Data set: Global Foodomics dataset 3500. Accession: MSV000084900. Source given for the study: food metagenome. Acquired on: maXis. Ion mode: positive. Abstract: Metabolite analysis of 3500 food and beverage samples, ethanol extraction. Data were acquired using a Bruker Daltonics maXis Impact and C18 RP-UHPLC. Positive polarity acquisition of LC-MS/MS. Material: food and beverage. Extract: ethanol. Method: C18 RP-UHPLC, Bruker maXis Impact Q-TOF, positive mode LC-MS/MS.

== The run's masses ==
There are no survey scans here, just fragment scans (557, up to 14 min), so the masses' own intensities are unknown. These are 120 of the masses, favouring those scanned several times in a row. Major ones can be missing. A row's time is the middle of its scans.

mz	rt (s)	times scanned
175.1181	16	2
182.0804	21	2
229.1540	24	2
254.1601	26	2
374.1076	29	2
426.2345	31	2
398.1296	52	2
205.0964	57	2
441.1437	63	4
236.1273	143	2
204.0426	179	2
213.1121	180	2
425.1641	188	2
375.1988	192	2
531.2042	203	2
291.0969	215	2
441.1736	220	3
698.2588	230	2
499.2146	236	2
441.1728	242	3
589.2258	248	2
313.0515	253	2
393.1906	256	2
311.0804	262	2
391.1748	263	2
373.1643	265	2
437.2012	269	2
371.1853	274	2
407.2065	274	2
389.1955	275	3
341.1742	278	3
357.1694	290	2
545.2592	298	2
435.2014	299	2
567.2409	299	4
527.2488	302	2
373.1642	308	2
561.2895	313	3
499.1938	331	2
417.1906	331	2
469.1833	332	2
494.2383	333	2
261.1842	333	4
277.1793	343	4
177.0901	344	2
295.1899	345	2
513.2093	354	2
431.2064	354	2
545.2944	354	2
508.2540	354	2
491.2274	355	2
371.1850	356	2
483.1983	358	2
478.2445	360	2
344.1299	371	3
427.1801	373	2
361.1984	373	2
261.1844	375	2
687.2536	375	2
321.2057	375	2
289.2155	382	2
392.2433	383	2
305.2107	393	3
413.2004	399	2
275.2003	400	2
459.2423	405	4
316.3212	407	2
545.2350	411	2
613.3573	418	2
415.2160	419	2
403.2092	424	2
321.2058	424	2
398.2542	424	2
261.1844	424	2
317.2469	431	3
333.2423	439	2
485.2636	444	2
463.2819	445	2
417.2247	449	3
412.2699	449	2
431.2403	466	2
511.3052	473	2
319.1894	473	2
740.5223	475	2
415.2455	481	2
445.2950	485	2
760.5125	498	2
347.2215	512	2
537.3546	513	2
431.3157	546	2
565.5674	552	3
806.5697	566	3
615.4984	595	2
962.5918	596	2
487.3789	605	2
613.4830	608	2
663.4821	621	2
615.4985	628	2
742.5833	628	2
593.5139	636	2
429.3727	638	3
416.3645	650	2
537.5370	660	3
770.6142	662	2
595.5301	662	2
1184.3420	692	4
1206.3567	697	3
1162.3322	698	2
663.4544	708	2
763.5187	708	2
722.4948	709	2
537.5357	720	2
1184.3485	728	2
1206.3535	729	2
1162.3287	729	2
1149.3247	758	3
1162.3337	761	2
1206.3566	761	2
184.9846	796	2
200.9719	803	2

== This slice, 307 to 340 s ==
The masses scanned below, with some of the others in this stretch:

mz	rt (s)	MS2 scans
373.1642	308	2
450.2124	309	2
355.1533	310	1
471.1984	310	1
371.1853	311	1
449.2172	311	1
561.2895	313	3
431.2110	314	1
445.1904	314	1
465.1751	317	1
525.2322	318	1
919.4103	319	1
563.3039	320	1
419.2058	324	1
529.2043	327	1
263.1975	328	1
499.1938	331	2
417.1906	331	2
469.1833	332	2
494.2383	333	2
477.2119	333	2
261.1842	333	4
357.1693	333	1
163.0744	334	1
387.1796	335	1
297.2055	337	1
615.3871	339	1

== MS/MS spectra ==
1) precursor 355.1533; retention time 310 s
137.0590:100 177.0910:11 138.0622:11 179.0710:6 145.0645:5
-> [M+H-H2O]+ of C21H24O6; best candidate, uncertain: Tetrahydrocurcumin, COc1cc(CCC(=O)CC(=O)CCc2ccc(O)c(OC)c2)ccc1O. Confidence 0.63.
Annotated peaks:
- 145.0645: C10H9O+
- 177.0910: C11H13O2+ (loss of C10H10O3)
- 179.0710: C10H11O3+ (loss of C11H12O2)
Candidates for C21H24O6 [M+H-H2O]+, with the chance of each:
- Tetrahydrocurcumin, COc1cc(CCC(=O)CC(=O)CCc2ccc(O)c(OC)c2)ccc1O (63%)
- 1,7-bis(3-hydroxy-4-methoxyphenyl)heptane-3,5-dione, COc1ccc(CCC(=O)CC(=O)CCc2ccc(OC)c(O)c2)cc1O (11%)
- COc1ccc(CCC(=O)CC(=O)CCc2ccc(O)c(OC)c2)cc1O (11%)
- COc1cc(CCC(=O)CC(=O)CCc2ccc(O)c(CO)c2)ccc1O (4%)
- not listed (11%)

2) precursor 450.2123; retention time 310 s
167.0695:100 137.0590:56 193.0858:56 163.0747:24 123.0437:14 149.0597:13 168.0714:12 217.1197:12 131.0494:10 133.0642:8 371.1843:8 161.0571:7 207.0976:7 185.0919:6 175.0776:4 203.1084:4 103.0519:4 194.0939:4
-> C23H32NO8+; most likely C23H28O8 as [M+NH4]+. No structure assigned. Confidence 0.82.
Annotated peaks:
- 123.0437: C7H7O2+
- 131.0494: C9H7O+
- 133.0642: C9H9O+
- 149.0597: C9H9O2+
- 163.0747: C10H11O2+
- 167.0695: C9H11O3+
- 193.0858: C11H13O3+
- 194.0939: C14H12N+
- 217.1197: C14H17O2+
- 371.1843: C22H27O5+ (loss of CH5NO3)

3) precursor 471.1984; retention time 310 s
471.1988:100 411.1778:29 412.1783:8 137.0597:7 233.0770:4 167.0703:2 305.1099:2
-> C24H32NaO8+; most likely C24H32O8 as [M+Na]+. No structure assigned. Confidence 0.99. Likely class: Diarylheptanoids.
Annotated peaks:
- 167.0703: C9H11O3+
- 233.0770: C11H14NaO4+
- 471.1988: precursor
Candidates for C24H32O8 [M+Na]+, with the chance of each:
- COc1cc(CCC(CC(O)CCc2cc(OC)c(O)c(OC)c2)OC(C)=O)ccc1O (in silico) (13%)
- not listed (87%)

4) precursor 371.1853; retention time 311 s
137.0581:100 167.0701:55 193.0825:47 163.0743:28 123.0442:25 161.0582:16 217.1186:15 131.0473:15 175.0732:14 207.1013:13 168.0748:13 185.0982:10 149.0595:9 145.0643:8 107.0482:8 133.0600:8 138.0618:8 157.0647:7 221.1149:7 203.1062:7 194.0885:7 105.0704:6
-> The ion is C22H27O5+. Confidence 1.00.
Annotated peaks:
- 105.0704: C8H9+
- 107.0482: C7H7O+
- 123.0442: C7H7O2+
- 131.0473: C9H7O+
- 145.0643: C10H9O+
- 149.0595: C9H9O2+
- 157.0647: C11H9O+
- 161.0582: C10H9O2+
- 163.0743: C10H11O2+
- 167.0701: C9H11O3+
- 175.0732: C11H11O2+ (loss of C11H16O3)
- 203.1062: C13H15O2+ (loss of C9H12O3)
- 207.1013: C12H15O3+ (loss of C10H12O2)
- 221.1149: C13H17O3+ (loss of C9H10O2)

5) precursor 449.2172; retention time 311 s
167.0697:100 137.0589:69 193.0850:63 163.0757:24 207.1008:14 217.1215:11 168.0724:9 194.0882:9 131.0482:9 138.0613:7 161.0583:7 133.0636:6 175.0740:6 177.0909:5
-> Elutes with scan 3, and together they fit one molecule, C24H32O8, as [M+Na]+ there and [M+H]+ here. That would make the ion C24H33O8+.
Annotated peaks:
- 131.0482: C9H7O+
- 133.0636: C9H9O+
- 161.0583: C10H9O2+
- 163.0757: C10H11O2+
- 167.0697: C9H11O3+
- 175.0740: C11H11O2+
- 177.0909: C11H13O2+
- 193.0850: C11H13O3+
- 207.1008: C12H15O3+
- 217.1215: C14H17O2+
Candidates for C24H32O8 [M+H]+, with the chance of each:
- COc1cc(CCC(CC(O)CCc2cc(OC)c(O)c(OC)c2)OC(C)=O)ccc1O (in silico) (7%)
- COc1cc(CCC(O)CC(CCc2cc(OC)c(O)c(OC)c2)OC(C)=O)ccc1O (in silico) (3%)
- not listed (90%)

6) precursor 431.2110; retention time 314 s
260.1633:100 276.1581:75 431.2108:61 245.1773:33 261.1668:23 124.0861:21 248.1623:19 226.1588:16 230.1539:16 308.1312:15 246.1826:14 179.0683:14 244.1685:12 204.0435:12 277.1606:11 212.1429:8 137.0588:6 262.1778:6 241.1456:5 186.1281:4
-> C22H31N4O3S+; most likely C22H30N4O3S as [M+H]+. No structure assigned. A better scan would help confirm this. Confidence 0.87.
Annotated peaks:
- 124.0861: C6H10N3+
- 179.0683: C10H11O3+
- 186.1281: C13H16N+
- 212.1429: C15H18N+
- 226.1588: C16H20N+
- 230.1539: C15H20NO+
- 244.1685: C16H22NO+ (loss of C6H9N3O2S)
- 245.1773: C11H25N4S+ (loss of C11H6O3)
- 248.1623: C15H22NO2+ (loss of C7H9N3OS)
- 260.1633: C16H22NO2+ (loss of C6H9N3OS)
- 262.1778: C16H24NO2+ (loss of C6H7N3OS)
- 276.1581: C16H22NO3+ (loss of C6H9N3S)
- 308.1312: C16H22NO3S+ (loss of C6H9N3)
- 431.2108: precursor

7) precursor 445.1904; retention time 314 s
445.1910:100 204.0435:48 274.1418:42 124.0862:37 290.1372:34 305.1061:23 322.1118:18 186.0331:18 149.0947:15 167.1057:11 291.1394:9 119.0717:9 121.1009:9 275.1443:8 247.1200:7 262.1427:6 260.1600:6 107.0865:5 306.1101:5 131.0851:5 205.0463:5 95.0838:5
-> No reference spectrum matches. Candidate ion formulas, none certain: C22H29N4O4S+, score 0.16. Fragments with one fitting formula: 131.0851 C10H11+, 121.1009 C9H13+.

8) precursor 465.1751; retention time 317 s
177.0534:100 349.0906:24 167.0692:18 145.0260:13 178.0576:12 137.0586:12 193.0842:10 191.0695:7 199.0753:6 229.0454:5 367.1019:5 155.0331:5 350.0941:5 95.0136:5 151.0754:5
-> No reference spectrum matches. Candidate ion formulas, none certain: C24H25N4O6+, score 0.23.

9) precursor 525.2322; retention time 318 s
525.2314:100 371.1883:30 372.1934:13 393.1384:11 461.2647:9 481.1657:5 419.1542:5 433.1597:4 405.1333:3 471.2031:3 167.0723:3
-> C24H38NaO11+; most likely C24H38O11 as [M+Na]+. No structure assigned. A better scan would help confirm this. Confidence 0.79.
Annotated peaks:
- 371.1883: C15H31O10+ (loss of C9H7NaO)
- 393.1384: C16H25O11+ (loss of C8H13Na)
- 405.1333: C15H26NaO11+ (loss of C9H12)
- 419.1542: C18H27O11+ (loss of C6H11Na)
- 481.1657: C21H30NaO11+ (loss of C3H8)
- 525.2314: precursor

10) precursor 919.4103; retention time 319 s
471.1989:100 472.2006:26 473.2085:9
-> C48H64NaO16+; most likely C24H32O8 as [2M+Na]+. No structure assigned. Another ion of the same compound would help confirm this. Confidence 0.71.

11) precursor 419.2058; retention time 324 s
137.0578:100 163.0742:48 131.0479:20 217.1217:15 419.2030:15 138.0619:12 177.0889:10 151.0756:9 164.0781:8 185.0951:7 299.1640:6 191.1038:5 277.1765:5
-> C23H31O7+; most likely C23H30O7 as [M+H]+. No structure assigned. Confidence 0.97. Likely class: Diarylheptanoids.
Annotated peaks:
- 131.0479: C9H7O+
- 151.0756: C9H11O2+
- 163.0742: C10H11O2+
- 177.0889: C11H13O2+
- 185.0951: C13H13O+
- 217.1217: C14H17O2+
- 277.1765: C17H25O3+ (loss of C6H6O4)
- 299.1640: C19H23O3+ (loss of C4H8O4)
- 419.2030: precursor
Candidates for C23H30O7 [M+H]+, with the chance of each:
- COc1cc(CCC(O)CC(CCc2ccc(O)c(OC)c2)OC(C)=O)ccc1O (48%)
- not listed (52%)

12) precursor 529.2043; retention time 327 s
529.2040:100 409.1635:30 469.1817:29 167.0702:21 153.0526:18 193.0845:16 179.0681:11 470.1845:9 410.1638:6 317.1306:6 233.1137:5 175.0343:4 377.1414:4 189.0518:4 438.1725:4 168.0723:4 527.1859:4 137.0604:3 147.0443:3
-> [M+Na]+ of C26H34O10; a weak lead is COc1cc(CCC(CC(CCc2cc(OC)c(O)c(OC)c2)OC(C)=O)OC(C)=O)cc(O)c1O or something close to it. Confidence 0.51.
Annotated peaks:
- 147.0443: C9H7O2+
- 167.0702: C9H11O3+
- 175.0343: C8H8NaO3+
- 189.0518: C9H10NaO3+
- 193.0845: C11H13O3+
- 233.1137: C12H18NaO3+
- 469.1817: C24H30NaO8+ (loss of C2H4O2)
- 529.2040: precursor
Candidates for C26H34O10 [M+Na]+, with the chance of each:
- COc1cc(CCC(CC(CCc2cc(OC)c(O)c(OC)c2)OC(C)=O)OC(C)=O)cc(O)c1O (40%)
- not listed (60%)

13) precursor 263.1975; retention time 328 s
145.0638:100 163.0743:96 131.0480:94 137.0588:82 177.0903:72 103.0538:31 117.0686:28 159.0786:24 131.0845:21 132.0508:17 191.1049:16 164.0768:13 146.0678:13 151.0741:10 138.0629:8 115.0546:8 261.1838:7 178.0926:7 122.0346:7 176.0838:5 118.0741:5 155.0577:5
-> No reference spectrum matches. No confident formula.

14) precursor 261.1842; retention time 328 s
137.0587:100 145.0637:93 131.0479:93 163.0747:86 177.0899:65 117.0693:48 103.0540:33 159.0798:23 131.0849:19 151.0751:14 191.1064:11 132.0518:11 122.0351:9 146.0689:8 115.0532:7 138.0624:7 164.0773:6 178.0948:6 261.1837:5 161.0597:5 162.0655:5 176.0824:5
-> [M+H-H2O]+ of C17H26O3; a weak lead is Paradol, CCCCCCCC(=O)CCc1ccc(O)c(OC)c1 or something close to it. Confidence 0.52.
Annotated peaks:
- 103.0540: C8H7+ (loss of C9H18O2)
- 115.0532: C9H7+ (loss of C8H18O2)
- 117.0693: C9H9+ (loss of C8H16O2)
- 131.0479: C9H7O+ (loss of C8H18O)
- 131.0849: C10H11+ (loss of C7H14O2)
- 145.0637: C10H9O+ (loss of C7H16O)
- 151.0751: C9H11O2+ (loss of C8H14)
- 159.0798: C11H11O+ (loss of C6H14O)
- 161.0597: C10H9O2+ (loss of C7H16)
- 163.0747: C10H11O2+ (loss of C7H14)
- 177.0899: C11H13O2+ (loss of C6H12)
- 191.1064: C12H15O2+ (loss of C5H10)
- 261.1837: precursor
Candidates for C17H26O3 [M+H-H2O]+, with the chance of each:
- Paradol, CCCCCCCC(=O)CCc1ccc(O)c(OC)c1 (50%)
- not listed (50%)

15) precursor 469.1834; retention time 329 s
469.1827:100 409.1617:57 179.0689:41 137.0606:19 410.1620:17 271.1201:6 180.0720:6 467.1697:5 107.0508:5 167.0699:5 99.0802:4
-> Ion formula probably C24H30NaO8+. Confidence 0.74.
Annotated peaks:
- 99.0802: C6H11O+
- 167.0699: C9H11O3+
- 179.0689: C10H11O3+
- 469.1827: precursor

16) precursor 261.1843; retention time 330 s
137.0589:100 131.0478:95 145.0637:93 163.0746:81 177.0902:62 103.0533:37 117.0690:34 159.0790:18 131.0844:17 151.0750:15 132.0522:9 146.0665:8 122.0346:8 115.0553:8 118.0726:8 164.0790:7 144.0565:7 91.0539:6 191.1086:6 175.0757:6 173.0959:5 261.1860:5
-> [M+H-H2O]+ of C17H26O3; a weak lead is Paradol, CCCCCCCC(=O)CCc1ccc(O)c(OC)c1 or something close to it. Confidence 0.52. Likely class: Phenols.
Annotated peaks:
- 91.0539: C7H7+ (loss of C10H18O2)
- 103.0533: C8H7+ (loss of C9H18O2)
- 117.0690: C9H9+ (loss of C8H16O2)
- 131.0478: C9H7O+ (loss of C8H18O)
- 131.0844: C10H11+ (loss of C7H14O2)
- 145.0637: C10H9O+ (loss of C7H16O)
- 151.0750: C9H11O2+ (loss of C8H14)
- 159.0790: C11H11O+ (loss of C6H14O)
- 163.0746: C10H11O2+ (loss of C7H14)
- 173.0959: C12H13O+ (loss of C5H12O)
- 175.0757: C11H11O2+ (loss of C6H14)
- 177.0902: C11H13O2+ (loss of C6H12)
- 261.1860: precursor
Candidates for C17H26O3 [M+H-H2O]+, with the chance of each:
- Paradol, CCCCCCCC(=O)CCc1ccc(O)c(OC)c1 (50%)
- not listed (50%)

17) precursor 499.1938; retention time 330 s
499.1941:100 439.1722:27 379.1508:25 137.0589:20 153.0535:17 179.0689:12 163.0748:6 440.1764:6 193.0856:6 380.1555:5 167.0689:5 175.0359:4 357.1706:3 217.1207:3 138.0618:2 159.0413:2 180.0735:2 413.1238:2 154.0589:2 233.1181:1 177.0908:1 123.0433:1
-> [M+Na]+ of C25H32O9; best candidate, uncertain: COc1cc(CCC(CC(CCc2cc(O)c(O)c(OC)c2)OC(C)=O)OC(C)=O)ccc1O. Confidence 0.55.
Annotated peaks:
- 123.0433: C7H7O2+
- 153.0535: C8H9O3+
- 159.0413: C8H8NaO2+
- 163.0748: C10H11O2+
- 167.0689: C9H11O3+
- 175.0359: C8H8NaO3+
- 177.0908: C11H13O2+
- 179.0689: C10H11O3+
- 193.0856: C11H13O3+
- 233.1181: C14H17O3+
- 357.1706: C21H25O5+ (loss of C4H7NaO4)
- 499.1941: precursor
Candidates for C25H32O9 [M+Na]+, with the chance of each:
- COc1cc(CCC(CC(CCc2cc(O)c(O)c(OC)c2)OC(C)=O)OC(C)=O)ccc1O (55%)
- not listed (45%)

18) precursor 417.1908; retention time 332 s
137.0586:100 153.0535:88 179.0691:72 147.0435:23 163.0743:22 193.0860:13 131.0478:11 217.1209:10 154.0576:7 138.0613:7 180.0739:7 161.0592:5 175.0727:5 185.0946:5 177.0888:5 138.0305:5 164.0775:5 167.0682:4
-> The ion is C23H29O7+. Confidence 1.00.
Annotated peaks:
- 131.0478: C9H7O+
- 147.0435: C9H7O2+
- 153.0535: C8H9O3+
- 161.0592: C10H9O2+
- 163.0743: C10H11O2+
- 167.0682: C9H11O3+
- 177.0888: C11H13O2+
- 179.0691: C10H11O3+
- 185.0946: C13H13O+
- 193.0860: C11H13O3+
- 217.1209: C14H17O2+

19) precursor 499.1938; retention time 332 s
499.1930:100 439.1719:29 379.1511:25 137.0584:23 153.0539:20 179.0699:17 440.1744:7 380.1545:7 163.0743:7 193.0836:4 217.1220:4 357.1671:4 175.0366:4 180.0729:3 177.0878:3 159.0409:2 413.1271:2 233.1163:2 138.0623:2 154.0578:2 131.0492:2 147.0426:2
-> [M+Na]+ of C25H32O9; best candidate, uncertain: COc1cc(CCC(CC(CCc2cc(O)c(O)c(OC)c2)OC(C)=O)OC(C)=O)ccc1O. Confidence 0.56.
Annotated peaks:
- 131.0492: C9H7O+
- 147.0426: C9H7O2+
- 153.0539: C8H9O3+
- 159.0409: C8H8NaO2+
- 163.0743: C10H11O2+
- 177.0878: C9H14NaO2+
- 179.0699: C10H11O3+
- 217.1220: C14H17O2+
- 233.1163: C14H17O3+
- 499.1930: precursor
Candidates for C25H32O9 [M+Na]+, with the chance of each:
- COc1cc(CCC(CC(CCc2cc(O)c(O)c(OC)c2)OC(C)=O)OC(C)=O)ccc1O (56%)
- not listed (44%)

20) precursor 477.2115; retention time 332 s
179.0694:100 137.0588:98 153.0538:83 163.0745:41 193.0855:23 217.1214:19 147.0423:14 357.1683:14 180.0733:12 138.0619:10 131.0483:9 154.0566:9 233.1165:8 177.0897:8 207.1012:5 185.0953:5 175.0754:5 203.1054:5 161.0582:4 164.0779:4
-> Comes out with scan 17, and together they fit one molecule, C25H32O9, as [M+Na]+ there and [M+H]+ here. That would make the ion C25H33O9+.
Annotated peaks:
- 131.0483: C9H7O+
- 147.0423: C9H7O2+
- 153.0538: C8H9O3+
- 161.0582: C10H9O2+
- 163.0745: C10H11O2+
- 175.0754: C11H11O2+
- 177.0897: C11H13O2+
- 179.0694: C10H11O3+
- 185.0953: C13H13O+
- 193.0855: C11H13O3+
- 203.1054: C13H15O2+
- 207.1012: C12H15O3+
- 217.1214: C14H17O2+
- 233.1165: C14H17O3+
- 357.1683: C21H25O5+ (loss of C4H8O4)
Candidates for C25H32O9 [M+H]+, with the chance of each:
- COc1cc(CCC(CC(CCc2cc(O)c(O)c(OC)c2)OC(C)=O)OC(C)=O)ccc1O (46%)
- not listed (54%)

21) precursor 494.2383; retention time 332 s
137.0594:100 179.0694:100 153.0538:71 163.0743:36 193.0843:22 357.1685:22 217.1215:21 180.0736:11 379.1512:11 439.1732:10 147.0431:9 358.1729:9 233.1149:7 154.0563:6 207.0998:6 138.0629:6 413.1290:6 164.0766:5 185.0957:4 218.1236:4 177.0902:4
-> Comes out with scan 17, and the two masses fit one molecule, C25H32O9, as [M+Na]+ there and [M+NH4]+ here. [M+NH4]+ of C25H32O9; a weak lead is COc1cc(CCC(CC(CCc2cc(O)c(O)c(OC)c2)OC(C)=O)OC(C)=O)ccc1O or something close to it. Confidence 0.52. Likely class: Diarylheptanoids.
Annotated peaks:
- 147.0431: C9H7O2+
- 153.0538: C8H9O3+
- 163.0743: C10H11O2+
- 177.0902: C11H13O2+
- 179.0694: C10H11O3+
- 185.0957: C13H13O+
- 193.0843: C11H13O3+
- 207.0998: C12H15O3+
- 217.1215: C14H17O2+
- 233.1149: C14H17O3+
- 357.1685: C21H25O5+ (loss of C4H11NO4)
- 379.1512: C23H23O5+
Candidates for C25H32O9 [M+NH4]+, with the chance of each:
- COc1cc(CCC(CC(CCc2cc(O)c(O)c(OC)c2)OC(C)=O)OC(C)=O)ccc1O (39%)
- not listed (61%)

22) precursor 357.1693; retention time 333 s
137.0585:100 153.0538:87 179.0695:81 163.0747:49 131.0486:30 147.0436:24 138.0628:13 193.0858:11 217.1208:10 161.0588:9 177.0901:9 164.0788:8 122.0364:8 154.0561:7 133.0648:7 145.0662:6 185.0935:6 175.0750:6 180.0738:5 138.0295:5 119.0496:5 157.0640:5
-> The ion is C21H25O5+. Confidence 1.00.
Annotated peaks:
- 119.0496: C8H7O+
- 131.0486: C9H7O+
- 133.0648: C9H9O+
- 147.0436: C9H7O2+
- 153.0538: C8H9O3+
- 157.0640: C11H9O+
- 161.0588: C10H9O2+ (loss of C11H16O3)
- 163.0747: C10H11O2+ (loss of C11H14O3)
- 175.0750: C11H11O2+ (loss of C10H14O3)
- 177.0901: C11H13O2+ (loss of C10H12O3)
- 179.0695: C10H11O3+ (loss of C11H14O2)
- 193.0858: C11H13O3+ (loss of C10H12O2)
- 217.1208: C14H17O2+ (loss of C7H8O3)

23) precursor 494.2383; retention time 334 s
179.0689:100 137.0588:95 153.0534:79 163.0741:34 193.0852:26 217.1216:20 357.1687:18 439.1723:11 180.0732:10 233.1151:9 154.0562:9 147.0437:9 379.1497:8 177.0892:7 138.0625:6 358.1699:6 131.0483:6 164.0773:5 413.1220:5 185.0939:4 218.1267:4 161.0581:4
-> Elutes with scan 17, and together they fit one molecule, C25H32O9, as [M+Na]+ there and [M+NH4]+ here. [M+NH4]+ of C25H32O9; a weak lead is COc1cc(CCC(CC(CCc2cc(O)c(O)c(OC)c2)OC(C)=O)OC(C)=O)ccc1O or something close to it. Confidence 0.52.
Annotated peaks:
- 131.0483: C9H7O+
- 147.0437: C9H7O2+
- 153.0534: C8H9O3+
- 161.0581: C10H9O2+
- 163.0741: C10H11O2+
- 177.0892: C11H13O2+
- 179.0689: C10H11O3+
- 185.0939: C13H13O+
- 193.0852: C11H13O3+
- 217.1216: C14H17O2+
- 233.1151: C14H17O3+
- 357.1687: C21H25O5+ (loss of C4H11NO4)
- 379.1497: C23H23O5+
Candidates for C25H32O9 [M+NH4]+, with the chance of each:
- COc1cc(CCC(CC(CCc2cc(O)c(O)c(OC)c2)OC(C)=O)OC(C)=O)ccc1O (39%)
- not listed (61%)

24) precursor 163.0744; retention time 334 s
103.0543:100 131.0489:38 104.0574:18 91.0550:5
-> [M+H-H2O]+ of C10H12O3; a weak lead is Coniferyl alcohol, COc1cc(C=CCO)ccc1O or something close to it. Confidence 0.61.
Annotated peaks:
- 91.0550: C7H7+ (loss of C3H4O2)
- 103.0543: C8H7+ (loss of C2H4O2)
- 131.0489: C9H7O+ (loss of CH4O)

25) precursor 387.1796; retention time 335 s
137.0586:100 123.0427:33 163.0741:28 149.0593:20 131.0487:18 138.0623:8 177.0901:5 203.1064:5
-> The ion is C22H27O6+. Confidence 1.00.
Annotated peaks:
- 123.0427: C7H7O2+
- 131.0487: C9H7O+
- 149.0593: C9H9O2+
- 163.0741: C10H11O2+
- 177.0901: C11H13O2+
- 203.1064: C13H15O2+ (loss of C9H12O4)
Candidates, with the chance of each:
- COc1cc(CCC(C=CCCc2ccc(O)c(O)c2)OC(C)=O)ccc1O as [M+H]+ (in silico) (9%)
- COc1cc(CCC(CC(O)CCc2ccc(O)c(O)c2)OC(C)=O)ccc1O as [M+H-H2O]+ (in silico) (3%)
- not listed (88%)

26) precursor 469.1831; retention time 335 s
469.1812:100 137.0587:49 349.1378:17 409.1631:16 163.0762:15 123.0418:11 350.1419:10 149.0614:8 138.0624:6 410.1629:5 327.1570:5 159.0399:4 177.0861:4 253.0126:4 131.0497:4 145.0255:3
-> C24H30NaO8+; most likely C24H30O8 as [M+Na]+. No structure assigned. Confidence 0.99.
Annotated peaks:
- 123.0418: C5H8NaO2+
- 131.0497: C9H7O+
- 145.0255: C7H6NaO2+
- 159.0399: C8H8NaO2+
- 349.1378: C20H22NaO4+ (loss of C4H8O4)
- 469.1812: precursor
Candidates for C24H30O8 [M+Na]+, with the chance of each:
- COc1cc(CCC(CC(CCc2ccc(O)c(O)c2)OC(C)=O)OC(C)=O)ccc1O (48%)
- not listed (52%)

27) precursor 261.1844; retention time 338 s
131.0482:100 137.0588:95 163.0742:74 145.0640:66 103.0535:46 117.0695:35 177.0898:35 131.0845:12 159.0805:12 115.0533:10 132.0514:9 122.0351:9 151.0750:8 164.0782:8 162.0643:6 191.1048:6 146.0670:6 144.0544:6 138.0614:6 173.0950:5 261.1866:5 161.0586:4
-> [M+H-H2O]+ of C17H26O3; a weak lead is Paradol, CCCCCCCC(=O)CCc1ccc(O)c(OC)c1 or something close to it. Confidence 0.52. Likely class: Phenols.
Annotated peaks:
- 103.0535: C8H7+ (loss of C9H18O2)
- 115.0533: C9H7+ (loss of C8H18O2)
- 117.0695: C9H9+ (loss of C8H16O2)
- 131.0482: C9H7O+ (loss of C8H18O)
- 131.0845: C10H11+ (loss of C7H14O2)
- 145.0640: C10H9O+ (loss of C7H16O)
- 151.0750: C9H11O2+ (loss of C8H14)
- 159.0805: C11H11O+ (loss of C6H14O)
- 161.0586: C10H9O2+ (loss of C7H16)
- 163.0742: C10H11O2+ (loss of C7H14)
- 173.0950: C12H13O+ (loss of C5H12O)
- 177.0898: C11H13O2+ (loss of C6H12)
- 191.1048: C12H15O2+ (loss of C5H10)
- 261.1866: precursor
Candidates for C17H26O3 [M+H-H2O]+, with the chance of each:
- Paradol, CCCCCCCC(=O)CCc1ccc(O)c(OC)c1 (50%)
- not listed (50%)

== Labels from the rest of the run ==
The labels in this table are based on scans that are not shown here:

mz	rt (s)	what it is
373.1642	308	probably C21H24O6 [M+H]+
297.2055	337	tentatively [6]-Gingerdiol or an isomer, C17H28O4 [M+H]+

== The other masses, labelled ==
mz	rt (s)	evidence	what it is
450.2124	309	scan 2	probably C23H28O8 [M+NH4]+
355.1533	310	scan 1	tentatively Tetrahydrocurcumin, C21H24O6 [M+H-H2O]+
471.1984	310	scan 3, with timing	probably [M+Na]+ of the molecule that gives 449.2172 (C24H32O8)
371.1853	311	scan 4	C22H27O5+
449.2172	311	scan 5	probably C24H32O8 [M+H]+
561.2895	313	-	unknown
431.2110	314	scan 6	probably C22H30N4O3S [M+H]+
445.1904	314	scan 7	unknown
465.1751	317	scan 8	unknown
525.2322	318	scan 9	probably C24H38O11 [M+Na]+
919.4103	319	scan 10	probably C24H32O8 [2M+Na]+
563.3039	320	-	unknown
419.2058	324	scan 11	probably C23H30O7 [M+H]+
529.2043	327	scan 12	tentatively COc1cc(CCC(CC(CCc2cc(OC)c(O)c(OC)c2)OC(C)=O)OC(C)=O)cc(O)c1O or an isomer, C26H34O10 [M+Na]+
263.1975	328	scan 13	unknown
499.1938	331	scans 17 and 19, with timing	probably [M+Na]+ of the molecule that gives 494.2383 (C25H32O9)
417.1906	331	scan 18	C23H29O7+
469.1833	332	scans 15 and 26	probably C24H30O8 [M+Na]+
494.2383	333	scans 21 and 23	tentatively COc1cc(CCC(CC(CCc2cc(O)c(O)c(OC)c2)OC(C)=O)OC(C)=O)ccc1O or an isomer, C25H32O9 [M+NH4]+
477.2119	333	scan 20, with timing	probably [M+H]+ of the molecule that gives 494.2383 (C25H32O9)
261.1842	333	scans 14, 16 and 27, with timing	tentatively Paradol or an isomer, C17H26O3 [M+H-H2O]+, though it may just be [M+H-2H2O]+ of the molecule that gives 297.2055 (tentatively [6]-Gingerdiol or an isomer)
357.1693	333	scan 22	C21H25O5+
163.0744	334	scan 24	tentatively Coniferyl alcohol or an isomer, C10H12O3 [M+H-H2O]+
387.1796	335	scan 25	C22H27O6+
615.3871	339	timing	probably [2M+Na]+ of the molecule that gives 297.2055 (tentatively [6]-Gingerdiol or an isomer)

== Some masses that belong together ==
- At 311 s, 2 masses probably come from one molecule, C24H32O8: 449.2172 [M+H]+ and 471.1984 [M+Na]+.
- At 333 s, 3 masses probably come from one molecule, tentatively COc1cc(CCC(CC(CCc2cc(O)c(O)c(OC)c2)OC(C)=O)OC(C)=O)ccc1O or an isomer (C25H32O9): 494.2383 [M+NH4]+, 477.2119 [M+H]+ and 499.1938 [M+Na]+.
- At 337 s, 2 masses probably come from one molecule, tentatively [6]-Gingerdiol or an isomer (C17H28O4): 297.2055 [M+H]+ and 615.3871 [2M+Na]+.